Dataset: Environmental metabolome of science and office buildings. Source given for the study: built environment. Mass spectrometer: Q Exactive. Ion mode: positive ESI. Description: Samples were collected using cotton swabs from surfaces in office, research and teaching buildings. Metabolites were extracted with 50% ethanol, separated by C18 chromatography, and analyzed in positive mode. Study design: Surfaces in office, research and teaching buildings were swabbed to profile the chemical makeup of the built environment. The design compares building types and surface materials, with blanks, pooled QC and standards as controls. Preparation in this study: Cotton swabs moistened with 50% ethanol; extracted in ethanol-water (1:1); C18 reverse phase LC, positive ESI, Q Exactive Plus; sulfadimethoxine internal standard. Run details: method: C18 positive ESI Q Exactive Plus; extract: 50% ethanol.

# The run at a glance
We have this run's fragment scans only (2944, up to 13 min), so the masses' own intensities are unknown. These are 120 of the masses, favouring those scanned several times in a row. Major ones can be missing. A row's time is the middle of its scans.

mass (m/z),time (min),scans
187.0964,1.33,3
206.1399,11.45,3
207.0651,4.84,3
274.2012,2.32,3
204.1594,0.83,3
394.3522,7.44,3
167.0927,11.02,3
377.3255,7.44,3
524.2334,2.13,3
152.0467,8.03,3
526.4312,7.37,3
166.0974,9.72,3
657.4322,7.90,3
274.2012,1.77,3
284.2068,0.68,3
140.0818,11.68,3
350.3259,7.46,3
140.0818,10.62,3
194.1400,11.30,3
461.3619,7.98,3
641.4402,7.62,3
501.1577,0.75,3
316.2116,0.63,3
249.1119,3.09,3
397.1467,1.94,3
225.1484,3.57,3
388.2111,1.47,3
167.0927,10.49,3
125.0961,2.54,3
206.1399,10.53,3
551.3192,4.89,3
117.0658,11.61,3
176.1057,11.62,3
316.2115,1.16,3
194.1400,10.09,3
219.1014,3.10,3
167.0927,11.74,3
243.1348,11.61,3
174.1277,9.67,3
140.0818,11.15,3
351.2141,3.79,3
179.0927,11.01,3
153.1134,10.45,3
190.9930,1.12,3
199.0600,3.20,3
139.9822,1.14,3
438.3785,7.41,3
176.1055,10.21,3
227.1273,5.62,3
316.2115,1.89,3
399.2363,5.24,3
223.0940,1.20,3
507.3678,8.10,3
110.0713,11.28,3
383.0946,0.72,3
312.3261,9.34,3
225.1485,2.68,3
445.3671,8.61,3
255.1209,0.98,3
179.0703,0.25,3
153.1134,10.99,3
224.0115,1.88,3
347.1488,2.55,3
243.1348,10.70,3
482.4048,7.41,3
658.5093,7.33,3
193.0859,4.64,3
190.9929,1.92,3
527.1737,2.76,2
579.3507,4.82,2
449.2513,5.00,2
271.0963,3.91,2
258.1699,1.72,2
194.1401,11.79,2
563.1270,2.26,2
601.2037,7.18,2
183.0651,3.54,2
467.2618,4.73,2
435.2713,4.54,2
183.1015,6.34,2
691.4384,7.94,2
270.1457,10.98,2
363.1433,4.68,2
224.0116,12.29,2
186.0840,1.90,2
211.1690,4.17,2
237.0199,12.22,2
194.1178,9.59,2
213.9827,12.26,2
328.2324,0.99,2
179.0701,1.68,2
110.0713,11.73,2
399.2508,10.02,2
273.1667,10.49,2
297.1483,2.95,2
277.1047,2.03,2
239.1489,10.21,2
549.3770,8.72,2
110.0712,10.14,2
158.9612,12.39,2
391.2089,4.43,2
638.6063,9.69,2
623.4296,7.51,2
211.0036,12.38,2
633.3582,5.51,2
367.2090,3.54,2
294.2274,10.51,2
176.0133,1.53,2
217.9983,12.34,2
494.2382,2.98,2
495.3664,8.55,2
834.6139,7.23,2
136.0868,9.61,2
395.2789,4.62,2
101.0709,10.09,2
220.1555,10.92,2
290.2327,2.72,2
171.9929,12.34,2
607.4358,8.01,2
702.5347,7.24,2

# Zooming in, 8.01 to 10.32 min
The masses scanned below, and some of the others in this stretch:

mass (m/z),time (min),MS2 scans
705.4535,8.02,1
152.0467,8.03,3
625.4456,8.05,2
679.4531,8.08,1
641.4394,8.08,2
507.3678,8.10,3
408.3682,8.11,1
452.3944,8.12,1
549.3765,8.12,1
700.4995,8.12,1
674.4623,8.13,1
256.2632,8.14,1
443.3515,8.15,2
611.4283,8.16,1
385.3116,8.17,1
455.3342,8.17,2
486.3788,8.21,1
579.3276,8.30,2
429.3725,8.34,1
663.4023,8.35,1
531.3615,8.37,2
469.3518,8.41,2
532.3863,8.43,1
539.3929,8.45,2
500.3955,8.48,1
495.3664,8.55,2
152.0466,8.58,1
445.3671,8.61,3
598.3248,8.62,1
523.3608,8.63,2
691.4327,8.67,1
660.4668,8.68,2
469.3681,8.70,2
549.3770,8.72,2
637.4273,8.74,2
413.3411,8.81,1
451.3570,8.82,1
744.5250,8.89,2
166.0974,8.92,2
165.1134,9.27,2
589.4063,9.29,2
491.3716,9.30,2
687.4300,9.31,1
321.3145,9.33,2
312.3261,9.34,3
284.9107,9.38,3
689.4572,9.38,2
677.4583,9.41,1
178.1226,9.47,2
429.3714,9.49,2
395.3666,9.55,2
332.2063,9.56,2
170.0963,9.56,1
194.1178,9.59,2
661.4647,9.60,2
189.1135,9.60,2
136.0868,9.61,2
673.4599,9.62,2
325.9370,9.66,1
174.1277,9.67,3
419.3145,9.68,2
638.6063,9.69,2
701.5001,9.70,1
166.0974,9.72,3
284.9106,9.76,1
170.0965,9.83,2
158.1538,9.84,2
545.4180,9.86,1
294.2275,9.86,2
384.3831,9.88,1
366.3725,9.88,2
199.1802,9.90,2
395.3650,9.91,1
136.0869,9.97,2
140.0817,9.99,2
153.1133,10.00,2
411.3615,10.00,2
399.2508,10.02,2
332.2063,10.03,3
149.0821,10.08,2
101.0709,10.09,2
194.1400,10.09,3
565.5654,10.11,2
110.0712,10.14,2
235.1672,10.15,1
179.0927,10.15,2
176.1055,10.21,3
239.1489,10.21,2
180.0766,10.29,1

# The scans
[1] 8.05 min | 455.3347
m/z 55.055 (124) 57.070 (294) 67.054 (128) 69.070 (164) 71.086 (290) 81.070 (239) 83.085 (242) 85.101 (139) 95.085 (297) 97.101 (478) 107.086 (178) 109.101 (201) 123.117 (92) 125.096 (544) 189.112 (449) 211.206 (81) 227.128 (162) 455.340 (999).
Small ions: 97.101 C7H13+, 95.085 C7H11+, 83.085 C6H11+, 71.086 C5H11+, 57.070 C4H9+. Formula: undetermined. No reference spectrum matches. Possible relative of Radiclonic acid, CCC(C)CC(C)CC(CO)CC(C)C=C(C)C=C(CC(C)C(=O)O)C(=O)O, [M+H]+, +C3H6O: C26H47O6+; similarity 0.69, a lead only.

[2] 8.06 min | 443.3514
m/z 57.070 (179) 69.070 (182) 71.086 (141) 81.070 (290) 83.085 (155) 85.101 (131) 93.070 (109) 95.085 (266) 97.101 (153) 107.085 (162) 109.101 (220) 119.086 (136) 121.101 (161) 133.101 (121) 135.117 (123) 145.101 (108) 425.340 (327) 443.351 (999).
Assigned product ions: 109.101 C8H13+, 107.085 C8H11+, 95.085 C7H11+, 81.070 C6H9+, 69.070 C5H9+, 57.070 C4H9+. C29H47O3+; most likely C29H46O3 as [M+H]+. No structure assigned. (p = 0.81)

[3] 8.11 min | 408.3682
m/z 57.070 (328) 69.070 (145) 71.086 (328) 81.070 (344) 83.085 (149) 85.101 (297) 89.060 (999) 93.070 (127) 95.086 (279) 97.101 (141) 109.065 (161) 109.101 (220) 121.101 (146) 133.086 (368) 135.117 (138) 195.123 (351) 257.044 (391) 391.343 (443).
Mass differences fit NH3 to 391.343. Fragments: 391.343 C22H47O5+, 195.123 C8H19O5+. Best ion formula, uncertain: C22H50NO5+. (p = 0.59).
Possible structures for C22H46O5 [M+NH4]+ (probability):
  2-[2-[2-(2-tetradecoxyethoxy)ethoxy]ethoxy]ethanol, CCCCCCCCCCCCCCOCCOCCOCCOCCO 15%
  none of these 85%

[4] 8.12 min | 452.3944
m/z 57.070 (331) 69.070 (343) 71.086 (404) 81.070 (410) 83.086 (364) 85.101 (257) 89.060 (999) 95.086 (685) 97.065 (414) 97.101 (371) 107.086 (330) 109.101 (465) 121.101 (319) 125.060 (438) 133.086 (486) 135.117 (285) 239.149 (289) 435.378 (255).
C24H54NO6+; most likely C24H50O6 as [M+NH4]+. No structure assigned. (p = 0.85). Likely class: Organooxygen compounds. This scan alone may not settle the call.
Possible structures for C24H50O6 [M+NH4]+ (probability):
  CCCCCCCCCCCCCCOCCOCCOCCOCCOCCO 37%
  none of these 63%

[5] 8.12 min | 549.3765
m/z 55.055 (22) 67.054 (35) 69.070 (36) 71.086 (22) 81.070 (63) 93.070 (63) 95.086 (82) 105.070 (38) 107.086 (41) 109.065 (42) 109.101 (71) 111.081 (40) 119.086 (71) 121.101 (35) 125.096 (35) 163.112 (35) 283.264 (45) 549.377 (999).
Best ion formula, uncertain: C30H54NaO7+. Another ion of the same compound would help confirm this. (p = 0.53)

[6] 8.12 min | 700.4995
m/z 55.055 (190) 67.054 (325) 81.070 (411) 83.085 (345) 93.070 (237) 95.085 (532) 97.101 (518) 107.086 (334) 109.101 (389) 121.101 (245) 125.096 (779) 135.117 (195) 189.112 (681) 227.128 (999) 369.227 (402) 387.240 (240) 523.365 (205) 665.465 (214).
Assigned ions: 227.128 C12H19O4+, 189.112 C9H17O4+, 97.101 C7H13+, 95.085 C7H11+. Best ion formula, uncertain: C38H70NO10+.

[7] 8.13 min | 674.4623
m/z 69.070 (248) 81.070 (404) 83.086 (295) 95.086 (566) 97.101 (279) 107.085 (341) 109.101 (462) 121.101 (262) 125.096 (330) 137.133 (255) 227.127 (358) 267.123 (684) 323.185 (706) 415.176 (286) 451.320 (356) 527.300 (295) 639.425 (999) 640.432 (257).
Mass differences fit H2O + NH3 to 639.425. Assigned product ions: 639.425 C39H59O7+, 323.185 C18H27O5+, 267.123 C14H19O5+. Best ion formula, uncertain: C39H64NO8+. (p = 0.58)

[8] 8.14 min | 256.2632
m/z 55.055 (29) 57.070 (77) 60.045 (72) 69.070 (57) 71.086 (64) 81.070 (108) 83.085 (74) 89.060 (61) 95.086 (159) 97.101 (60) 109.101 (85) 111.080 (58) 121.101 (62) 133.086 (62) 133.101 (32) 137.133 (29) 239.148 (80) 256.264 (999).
Assigned ions: 109.101 C8H13+, 95.086 C7H11+, 81.070 C6H9+. C16H34NO+; most likely C16H33NO as [M+H]+. No structure assigned. (p = 0.80)

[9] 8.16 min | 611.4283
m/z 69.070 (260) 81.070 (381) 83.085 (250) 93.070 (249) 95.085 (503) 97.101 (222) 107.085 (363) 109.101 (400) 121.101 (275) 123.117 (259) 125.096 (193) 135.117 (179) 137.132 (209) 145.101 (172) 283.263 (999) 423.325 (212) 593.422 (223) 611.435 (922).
Small ions: 109.101 C8H13+, 107.085 C8H11+, 95.085 C7H11+, 81.070 C6H9+, 69.070 C5H9+. Ranked ion formulas (unconfirmed): C38H59O6+, score 0.14. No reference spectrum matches.

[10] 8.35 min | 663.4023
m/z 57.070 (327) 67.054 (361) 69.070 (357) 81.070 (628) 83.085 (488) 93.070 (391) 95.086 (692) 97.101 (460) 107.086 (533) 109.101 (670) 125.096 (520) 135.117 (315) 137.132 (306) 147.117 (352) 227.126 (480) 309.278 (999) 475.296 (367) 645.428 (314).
Small ions: 109.101 C8H13+, 107.086 C8H11+, 95.086 C7H11+, 83.085 C6H11+, 81.070 C6H9+. Formula: undetermined. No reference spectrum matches.

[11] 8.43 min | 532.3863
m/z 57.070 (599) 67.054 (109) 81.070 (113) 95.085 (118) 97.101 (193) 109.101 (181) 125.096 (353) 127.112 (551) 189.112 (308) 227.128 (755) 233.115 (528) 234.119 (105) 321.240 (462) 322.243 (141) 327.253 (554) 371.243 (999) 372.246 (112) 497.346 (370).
Fragment formulas: 497.346 C28H49O7+, 371.243 C20H35O6+, 327.253 C19H35O4+, 227.128 C12H19O4+, 127.112 C8H15O+, 57.070 C4H9+. Best ion formula, uncertain: C28H54NO8+.

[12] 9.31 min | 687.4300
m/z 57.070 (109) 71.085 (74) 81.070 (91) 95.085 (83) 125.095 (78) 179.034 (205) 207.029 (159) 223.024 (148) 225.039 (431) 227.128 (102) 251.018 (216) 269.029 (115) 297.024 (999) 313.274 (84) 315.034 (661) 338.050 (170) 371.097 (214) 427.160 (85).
Small ions: 95.085 C7H11+, 81.070 C6H9+, 71.085 C5H11+, 57.070 C4H9+. Formula: undetermined. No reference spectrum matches.

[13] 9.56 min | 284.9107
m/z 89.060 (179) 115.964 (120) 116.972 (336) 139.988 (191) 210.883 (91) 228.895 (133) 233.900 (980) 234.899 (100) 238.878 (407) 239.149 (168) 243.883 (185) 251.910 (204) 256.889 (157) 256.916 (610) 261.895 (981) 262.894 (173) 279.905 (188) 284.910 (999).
Likely inorganic or metal-containing ion. (p = 0.80)

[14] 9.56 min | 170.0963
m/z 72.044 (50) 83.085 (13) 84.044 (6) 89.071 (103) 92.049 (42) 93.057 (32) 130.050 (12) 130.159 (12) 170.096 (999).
Mass differences fit C6H6 to 92.049. The ion is C12H12N+.

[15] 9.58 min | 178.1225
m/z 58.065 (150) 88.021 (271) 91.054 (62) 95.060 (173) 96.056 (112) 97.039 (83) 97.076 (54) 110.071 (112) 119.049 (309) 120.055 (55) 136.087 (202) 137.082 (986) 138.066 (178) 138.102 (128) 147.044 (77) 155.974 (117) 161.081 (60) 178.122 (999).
Mass differences fit C3H9N to 119.049. Best ion formula, uncertain: C11H16NO+.

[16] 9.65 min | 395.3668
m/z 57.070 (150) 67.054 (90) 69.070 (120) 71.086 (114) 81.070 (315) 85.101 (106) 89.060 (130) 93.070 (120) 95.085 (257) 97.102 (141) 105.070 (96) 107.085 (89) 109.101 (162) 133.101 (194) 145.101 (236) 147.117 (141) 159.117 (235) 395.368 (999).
Peaks explained: 95.085 C7H11+, 81.070 C6H9+. C29H47+; most likely C29H50O2 as [M+H-2H2O]+. No structure assigned. (p = 0.84) Likely class: Steroids and steroid derivatives.

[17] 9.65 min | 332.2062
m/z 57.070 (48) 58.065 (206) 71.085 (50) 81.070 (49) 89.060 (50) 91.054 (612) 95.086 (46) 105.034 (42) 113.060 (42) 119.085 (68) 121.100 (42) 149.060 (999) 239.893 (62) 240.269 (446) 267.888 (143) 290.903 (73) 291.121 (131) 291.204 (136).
Best ion formula, uncertain: C16H30NO6+. This spectrum alone may not be enough to confirm it. (p = 0.79)

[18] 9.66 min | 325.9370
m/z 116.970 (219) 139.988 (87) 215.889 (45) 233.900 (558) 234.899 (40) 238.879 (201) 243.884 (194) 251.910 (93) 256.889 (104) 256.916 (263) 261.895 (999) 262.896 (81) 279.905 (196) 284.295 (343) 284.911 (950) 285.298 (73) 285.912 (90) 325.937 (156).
Likely inorganic or metal-containing ion. (p = 0.80)

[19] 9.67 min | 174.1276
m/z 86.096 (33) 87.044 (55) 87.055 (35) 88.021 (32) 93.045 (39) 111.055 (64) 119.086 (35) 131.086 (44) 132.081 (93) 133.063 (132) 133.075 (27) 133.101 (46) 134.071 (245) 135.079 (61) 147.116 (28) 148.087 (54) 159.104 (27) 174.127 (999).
Mass differences fit HCN to 147.116, C3H6 to 132.081. Best ion formula, uncertain: C12H16N+.

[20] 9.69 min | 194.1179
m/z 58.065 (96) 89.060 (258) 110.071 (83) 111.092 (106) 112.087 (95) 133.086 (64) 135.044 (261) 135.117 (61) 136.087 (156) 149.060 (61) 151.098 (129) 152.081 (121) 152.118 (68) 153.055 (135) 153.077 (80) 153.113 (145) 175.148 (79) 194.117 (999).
Mass differences fit C2H7N to 149.060, C3H9N to 135.044. Best ion formula, uncertain: C11H16NO2+.

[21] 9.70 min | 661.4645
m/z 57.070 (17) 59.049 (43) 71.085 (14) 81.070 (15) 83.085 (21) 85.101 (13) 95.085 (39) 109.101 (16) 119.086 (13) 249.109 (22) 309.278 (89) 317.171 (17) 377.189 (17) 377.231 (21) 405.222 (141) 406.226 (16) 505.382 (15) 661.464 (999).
C37H66NaO8+; most likely C37H66O8 as [M+Na]+. No structure assigned. Another ion of the same compound would help confirm this. (p = 0.72)

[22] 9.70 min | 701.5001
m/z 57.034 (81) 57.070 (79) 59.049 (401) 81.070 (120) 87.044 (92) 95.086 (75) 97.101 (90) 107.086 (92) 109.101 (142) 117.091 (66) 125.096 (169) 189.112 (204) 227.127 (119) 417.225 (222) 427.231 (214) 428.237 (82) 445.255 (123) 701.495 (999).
Small ions: 109.101 C8H13+, 107.086 C8H11+, 87.044 C4H7O2+, 81.070 C6H9+, 59.049 C3H7O+. Formula: undetermined. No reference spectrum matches.

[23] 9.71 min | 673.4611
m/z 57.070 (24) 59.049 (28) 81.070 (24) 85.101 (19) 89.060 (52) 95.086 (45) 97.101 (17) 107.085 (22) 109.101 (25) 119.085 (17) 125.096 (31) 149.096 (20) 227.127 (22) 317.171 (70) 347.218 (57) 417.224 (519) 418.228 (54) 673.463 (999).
Small ions: 95.086 C7H11+, 89.060 C4H9O2+, 59.049 C3H7O+. Formula: undetermined. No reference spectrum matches.

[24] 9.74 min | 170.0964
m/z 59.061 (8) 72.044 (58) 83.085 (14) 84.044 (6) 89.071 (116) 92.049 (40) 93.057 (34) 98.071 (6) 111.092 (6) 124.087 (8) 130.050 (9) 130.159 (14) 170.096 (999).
Mass differences fit C6H6 to 92.049. The ion is C12H12N+.

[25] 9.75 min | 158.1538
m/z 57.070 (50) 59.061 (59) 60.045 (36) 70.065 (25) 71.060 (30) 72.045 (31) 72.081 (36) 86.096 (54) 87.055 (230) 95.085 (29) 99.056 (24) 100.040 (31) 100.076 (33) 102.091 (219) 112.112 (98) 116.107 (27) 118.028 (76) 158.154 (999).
Mass differences fit C3H6 to 116.107, C2H6O to 112.112, C4H8 to 102.091. The ion is C9H20NO+. May be an in-source fragment. (p = 1.00)

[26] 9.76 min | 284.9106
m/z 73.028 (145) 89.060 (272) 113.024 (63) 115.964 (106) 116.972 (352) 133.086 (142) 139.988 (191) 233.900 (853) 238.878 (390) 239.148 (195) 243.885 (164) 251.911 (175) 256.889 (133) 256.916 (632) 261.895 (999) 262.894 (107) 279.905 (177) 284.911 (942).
Likely inorganic or metal-containing ion. (p = 0.80)

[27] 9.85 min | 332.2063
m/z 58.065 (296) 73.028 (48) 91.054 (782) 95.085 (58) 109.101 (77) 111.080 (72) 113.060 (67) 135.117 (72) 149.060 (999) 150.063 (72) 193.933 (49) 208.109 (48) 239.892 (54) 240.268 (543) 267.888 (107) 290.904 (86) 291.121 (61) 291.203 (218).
Best ion formula, uncertain: C16H30NO6+. This spectrum alone may not be enough to confirm it. (p = 0.72)

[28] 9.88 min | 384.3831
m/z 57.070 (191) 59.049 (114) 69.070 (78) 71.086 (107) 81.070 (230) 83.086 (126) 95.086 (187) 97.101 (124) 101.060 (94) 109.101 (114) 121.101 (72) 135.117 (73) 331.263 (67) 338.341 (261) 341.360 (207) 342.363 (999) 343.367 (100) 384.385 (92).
Mass differences fit C2H6O to 338.341. Peaks explained: 338.341 C22H44NO+, 81.070 C6H9+, 57.070 C4H9+. Best ion formula, uncertain: C24H50NO2+. (p = 0.68)

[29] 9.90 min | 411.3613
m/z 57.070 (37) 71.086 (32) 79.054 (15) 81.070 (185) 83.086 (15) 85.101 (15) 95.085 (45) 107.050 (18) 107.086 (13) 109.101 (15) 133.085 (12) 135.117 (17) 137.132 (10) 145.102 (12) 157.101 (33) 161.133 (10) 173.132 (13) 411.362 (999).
Assigned product ions: 157.101 C12H13+, 107.050 C7H7O+, 95.085 C7H11+, 81.070 C6H9+, 71.086 C5H11+, 57.070 C4H9+. C29H47O+; most likely C29H46O as [M+H]+. No structure assigned. (p = 0.82). Likely class: Steroids and steroid derivatives.
Possible structures for C29H46O [M+H]+ (probability):
  Stigmasta-3,5-dien-7-one, CCC(CCC(C)C1CCC2C3C(=O)C=C4C=CCCC4(C)C3CCC12C)C(C)C 53%
  Stigmasta-4,6-dien-3-one, CCC(CCC(C)C1CCC2C3C=CC4=CC(=O)CCC4(C)C3CCC12C)C(C)C 6%
  CCC(CCC(C)C1CCC2C3CC(=O)C4=CC=CCC4(C)C3CCC12C)C(C)C 5%
  none of these 36%

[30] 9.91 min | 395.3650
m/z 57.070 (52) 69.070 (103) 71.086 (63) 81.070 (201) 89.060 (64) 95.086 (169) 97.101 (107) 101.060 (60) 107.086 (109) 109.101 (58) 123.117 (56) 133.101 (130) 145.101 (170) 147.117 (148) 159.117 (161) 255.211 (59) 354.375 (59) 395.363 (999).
Small ions: 159.117 C12H15+, 147.117 C11H15+, 145.101 C11H13+, 95.086 C7H11+, 81.070 C6H9+. Formula: undetermined. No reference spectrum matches.

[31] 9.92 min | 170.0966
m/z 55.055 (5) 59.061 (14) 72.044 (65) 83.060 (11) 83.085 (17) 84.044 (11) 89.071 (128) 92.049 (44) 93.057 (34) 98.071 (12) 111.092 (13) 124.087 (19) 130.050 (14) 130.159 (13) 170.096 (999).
Mass differences fit C6H6 to 92.049. Fragment formulas: 92.049 C6H6N+, 55.055 C4H7+. Best ion formula, uncertain: C12H12N+.

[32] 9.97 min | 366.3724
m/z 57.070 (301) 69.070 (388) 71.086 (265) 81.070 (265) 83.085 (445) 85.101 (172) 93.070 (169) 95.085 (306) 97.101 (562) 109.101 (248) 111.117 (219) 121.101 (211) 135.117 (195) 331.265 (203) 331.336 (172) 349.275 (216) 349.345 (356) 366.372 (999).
Mass differences fit NH3 to 349.345, H2O + NH3 to 331.336. C24H48NO+; most likely C24H47NO as [M+H]+. No structure assigned. (p = 0.93) Likely class: Fatty Acyls.

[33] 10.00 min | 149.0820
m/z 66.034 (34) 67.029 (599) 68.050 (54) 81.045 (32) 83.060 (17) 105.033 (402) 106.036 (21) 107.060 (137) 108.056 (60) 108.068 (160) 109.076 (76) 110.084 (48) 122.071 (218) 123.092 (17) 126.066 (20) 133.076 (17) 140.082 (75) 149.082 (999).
Mass differences fit HCN to 122.071. Assigned ions: 122.071 C6H8N3+, 107.060 C6H7N2+, 67.029 C3H3N2+. C7H9N4+; most likely C7H8N4 as [M+H]+. No structure assigned. (p = 0.80).
Possible structures for C7H8N4 [M+H]+ (probability):
  (4,6-Dimethylpyrimidin-2-yl)cyanamide, Cc1cc(C)nc(NC#N)n1 9%
  (2,6-dimethylpyrimidin-4-yl)cyanamide, Cc1cc(NC#N)nc(C)n1 9%
  5,7-dimethyl-[1,2,4]triazolo[1,5-a]pyrimidine, Cc1cc(C)n2ncnc2n1 6%
  none of these 76%

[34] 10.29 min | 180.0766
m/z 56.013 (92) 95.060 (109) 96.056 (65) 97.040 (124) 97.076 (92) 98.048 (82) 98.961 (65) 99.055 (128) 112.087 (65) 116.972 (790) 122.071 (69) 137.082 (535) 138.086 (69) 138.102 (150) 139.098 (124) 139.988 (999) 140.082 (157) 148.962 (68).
Fragments: 99.055 C4H7N2O+, 97.040 C4H5N2O+. C8H10N3O2+; most likely C8H9N3O2 as [M+H]+. No structure assigned. Much of the strong signal is not assigned to this ion.

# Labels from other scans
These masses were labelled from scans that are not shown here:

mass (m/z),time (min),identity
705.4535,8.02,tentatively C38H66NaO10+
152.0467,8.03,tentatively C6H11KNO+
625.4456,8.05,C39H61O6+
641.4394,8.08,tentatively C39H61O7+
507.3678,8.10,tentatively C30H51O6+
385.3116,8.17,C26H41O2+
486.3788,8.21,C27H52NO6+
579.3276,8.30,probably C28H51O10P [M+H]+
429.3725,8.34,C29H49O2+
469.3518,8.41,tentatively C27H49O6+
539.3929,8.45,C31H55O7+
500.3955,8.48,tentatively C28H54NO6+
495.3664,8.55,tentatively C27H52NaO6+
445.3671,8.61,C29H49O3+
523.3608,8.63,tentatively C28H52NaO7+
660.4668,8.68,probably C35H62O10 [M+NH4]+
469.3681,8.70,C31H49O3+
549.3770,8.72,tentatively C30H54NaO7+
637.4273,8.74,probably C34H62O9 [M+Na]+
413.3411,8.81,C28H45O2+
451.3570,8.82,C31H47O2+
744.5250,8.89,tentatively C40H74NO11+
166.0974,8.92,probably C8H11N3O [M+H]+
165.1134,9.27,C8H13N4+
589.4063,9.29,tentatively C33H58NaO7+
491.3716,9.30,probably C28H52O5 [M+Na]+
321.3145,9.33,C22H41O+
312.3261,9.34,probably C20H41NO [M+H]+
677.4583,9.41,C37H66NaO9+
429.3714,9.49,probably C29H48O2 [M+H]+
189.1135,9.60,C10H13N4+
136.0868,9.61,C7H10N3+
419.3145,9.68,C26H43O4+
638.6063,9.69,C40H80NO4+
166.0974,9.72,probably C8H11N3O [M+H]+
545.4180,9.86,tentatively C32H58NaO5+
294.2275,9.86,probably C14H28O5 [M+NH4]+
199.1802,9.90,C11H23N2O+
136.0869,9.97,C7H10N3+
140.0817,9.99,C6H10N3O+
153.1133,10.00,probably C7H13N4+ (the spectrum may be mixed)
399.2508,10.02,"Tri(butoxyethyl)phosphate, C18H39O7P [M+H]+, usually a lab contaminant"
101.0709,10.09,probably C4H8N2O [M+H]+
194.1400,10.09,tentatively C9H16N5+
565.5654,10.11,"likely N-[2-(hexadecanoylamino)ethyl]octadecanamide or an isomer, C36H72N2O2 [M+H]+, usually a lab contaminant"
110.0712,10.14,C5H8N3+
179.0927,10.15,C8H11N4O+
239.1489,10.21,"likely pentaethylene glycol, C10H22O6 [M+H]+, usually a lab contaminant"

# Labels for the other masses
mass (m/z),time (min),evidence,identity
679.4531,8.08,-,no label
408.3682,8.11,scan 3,tentatively C22H50NO5+
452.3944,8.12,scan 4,probably C24H50O6 [M+NH4]+
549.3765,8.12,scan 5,tentatively C30H54NaO7+
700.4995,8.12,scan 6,tentatively C38H70NO10+
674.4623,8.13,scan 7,tentatively C39H64NO8+
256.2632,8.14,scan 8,probably C16H33NO [M+H]+
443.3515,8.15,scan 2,probably C29H46O3 [M+H]+
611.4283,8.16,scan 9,no label
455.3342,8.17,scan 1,no label
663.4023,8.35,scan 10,no label
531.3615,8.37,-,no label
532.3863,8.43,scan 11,tentatively C28H54NO8+
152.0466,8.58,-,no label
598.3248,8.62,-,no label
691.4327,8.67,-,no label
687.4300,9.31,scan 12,no label
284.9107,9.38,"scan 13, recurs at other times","probably an inorganic or metal-containing ion (perhaps background, or a peak's tail)"
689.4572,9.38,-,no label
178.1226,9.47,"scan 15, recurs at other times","tentatively C11H16NO+ (perhaps background, or a peak's tail)"
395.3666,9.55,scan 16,probably C29H50O2 [M+H-2H2O]+
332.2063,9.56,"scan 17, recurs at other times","tentatively C16H30NO6+ (perhaps background, or a peak's tail)"
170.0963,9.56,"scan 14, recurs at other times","probably C12H12N+ (perhaps background, or a peak's tail)"
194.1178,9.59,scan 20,tentatively C11H16NO2+
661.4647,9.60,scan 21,probably C37H66O8 [M+Na]+
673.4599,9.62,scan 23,no label
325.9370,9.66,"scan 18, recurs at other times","probably an inorganic or metal-containing ion (perhaps background, or a peak's tail)"
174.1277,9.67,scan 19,tentatively C12H16N+
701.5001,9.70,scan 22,no label
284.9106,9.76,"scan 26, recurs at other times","probably an inorganic or metal-containing ion (perhaps background, or a peak's tail)"
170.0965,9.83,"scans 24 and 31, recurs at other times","probably C12H12N+ (perhaps background, or a peak's tail)"
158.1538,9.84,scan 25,C9H20NO+
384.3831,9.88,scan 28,tentatively C24H50NO2+
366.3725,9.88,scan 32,probably C24H47NO [M+H]+
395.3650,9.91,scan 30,no label
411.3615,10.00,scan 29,probably C29H46O [M+H]+
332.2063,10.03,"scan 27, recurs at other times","tentatively C16H30NO6+ (perhaps background, or a peak's tail)"
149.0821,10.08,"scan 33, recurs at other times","probably C7H8N4 [M+H]+ (perhaps background, or a peak's tail)"
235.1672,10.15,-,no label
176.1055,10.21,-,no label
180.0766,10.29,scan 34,probably C8H9N3O2 [M+H]+ (the spectrum may be mixed)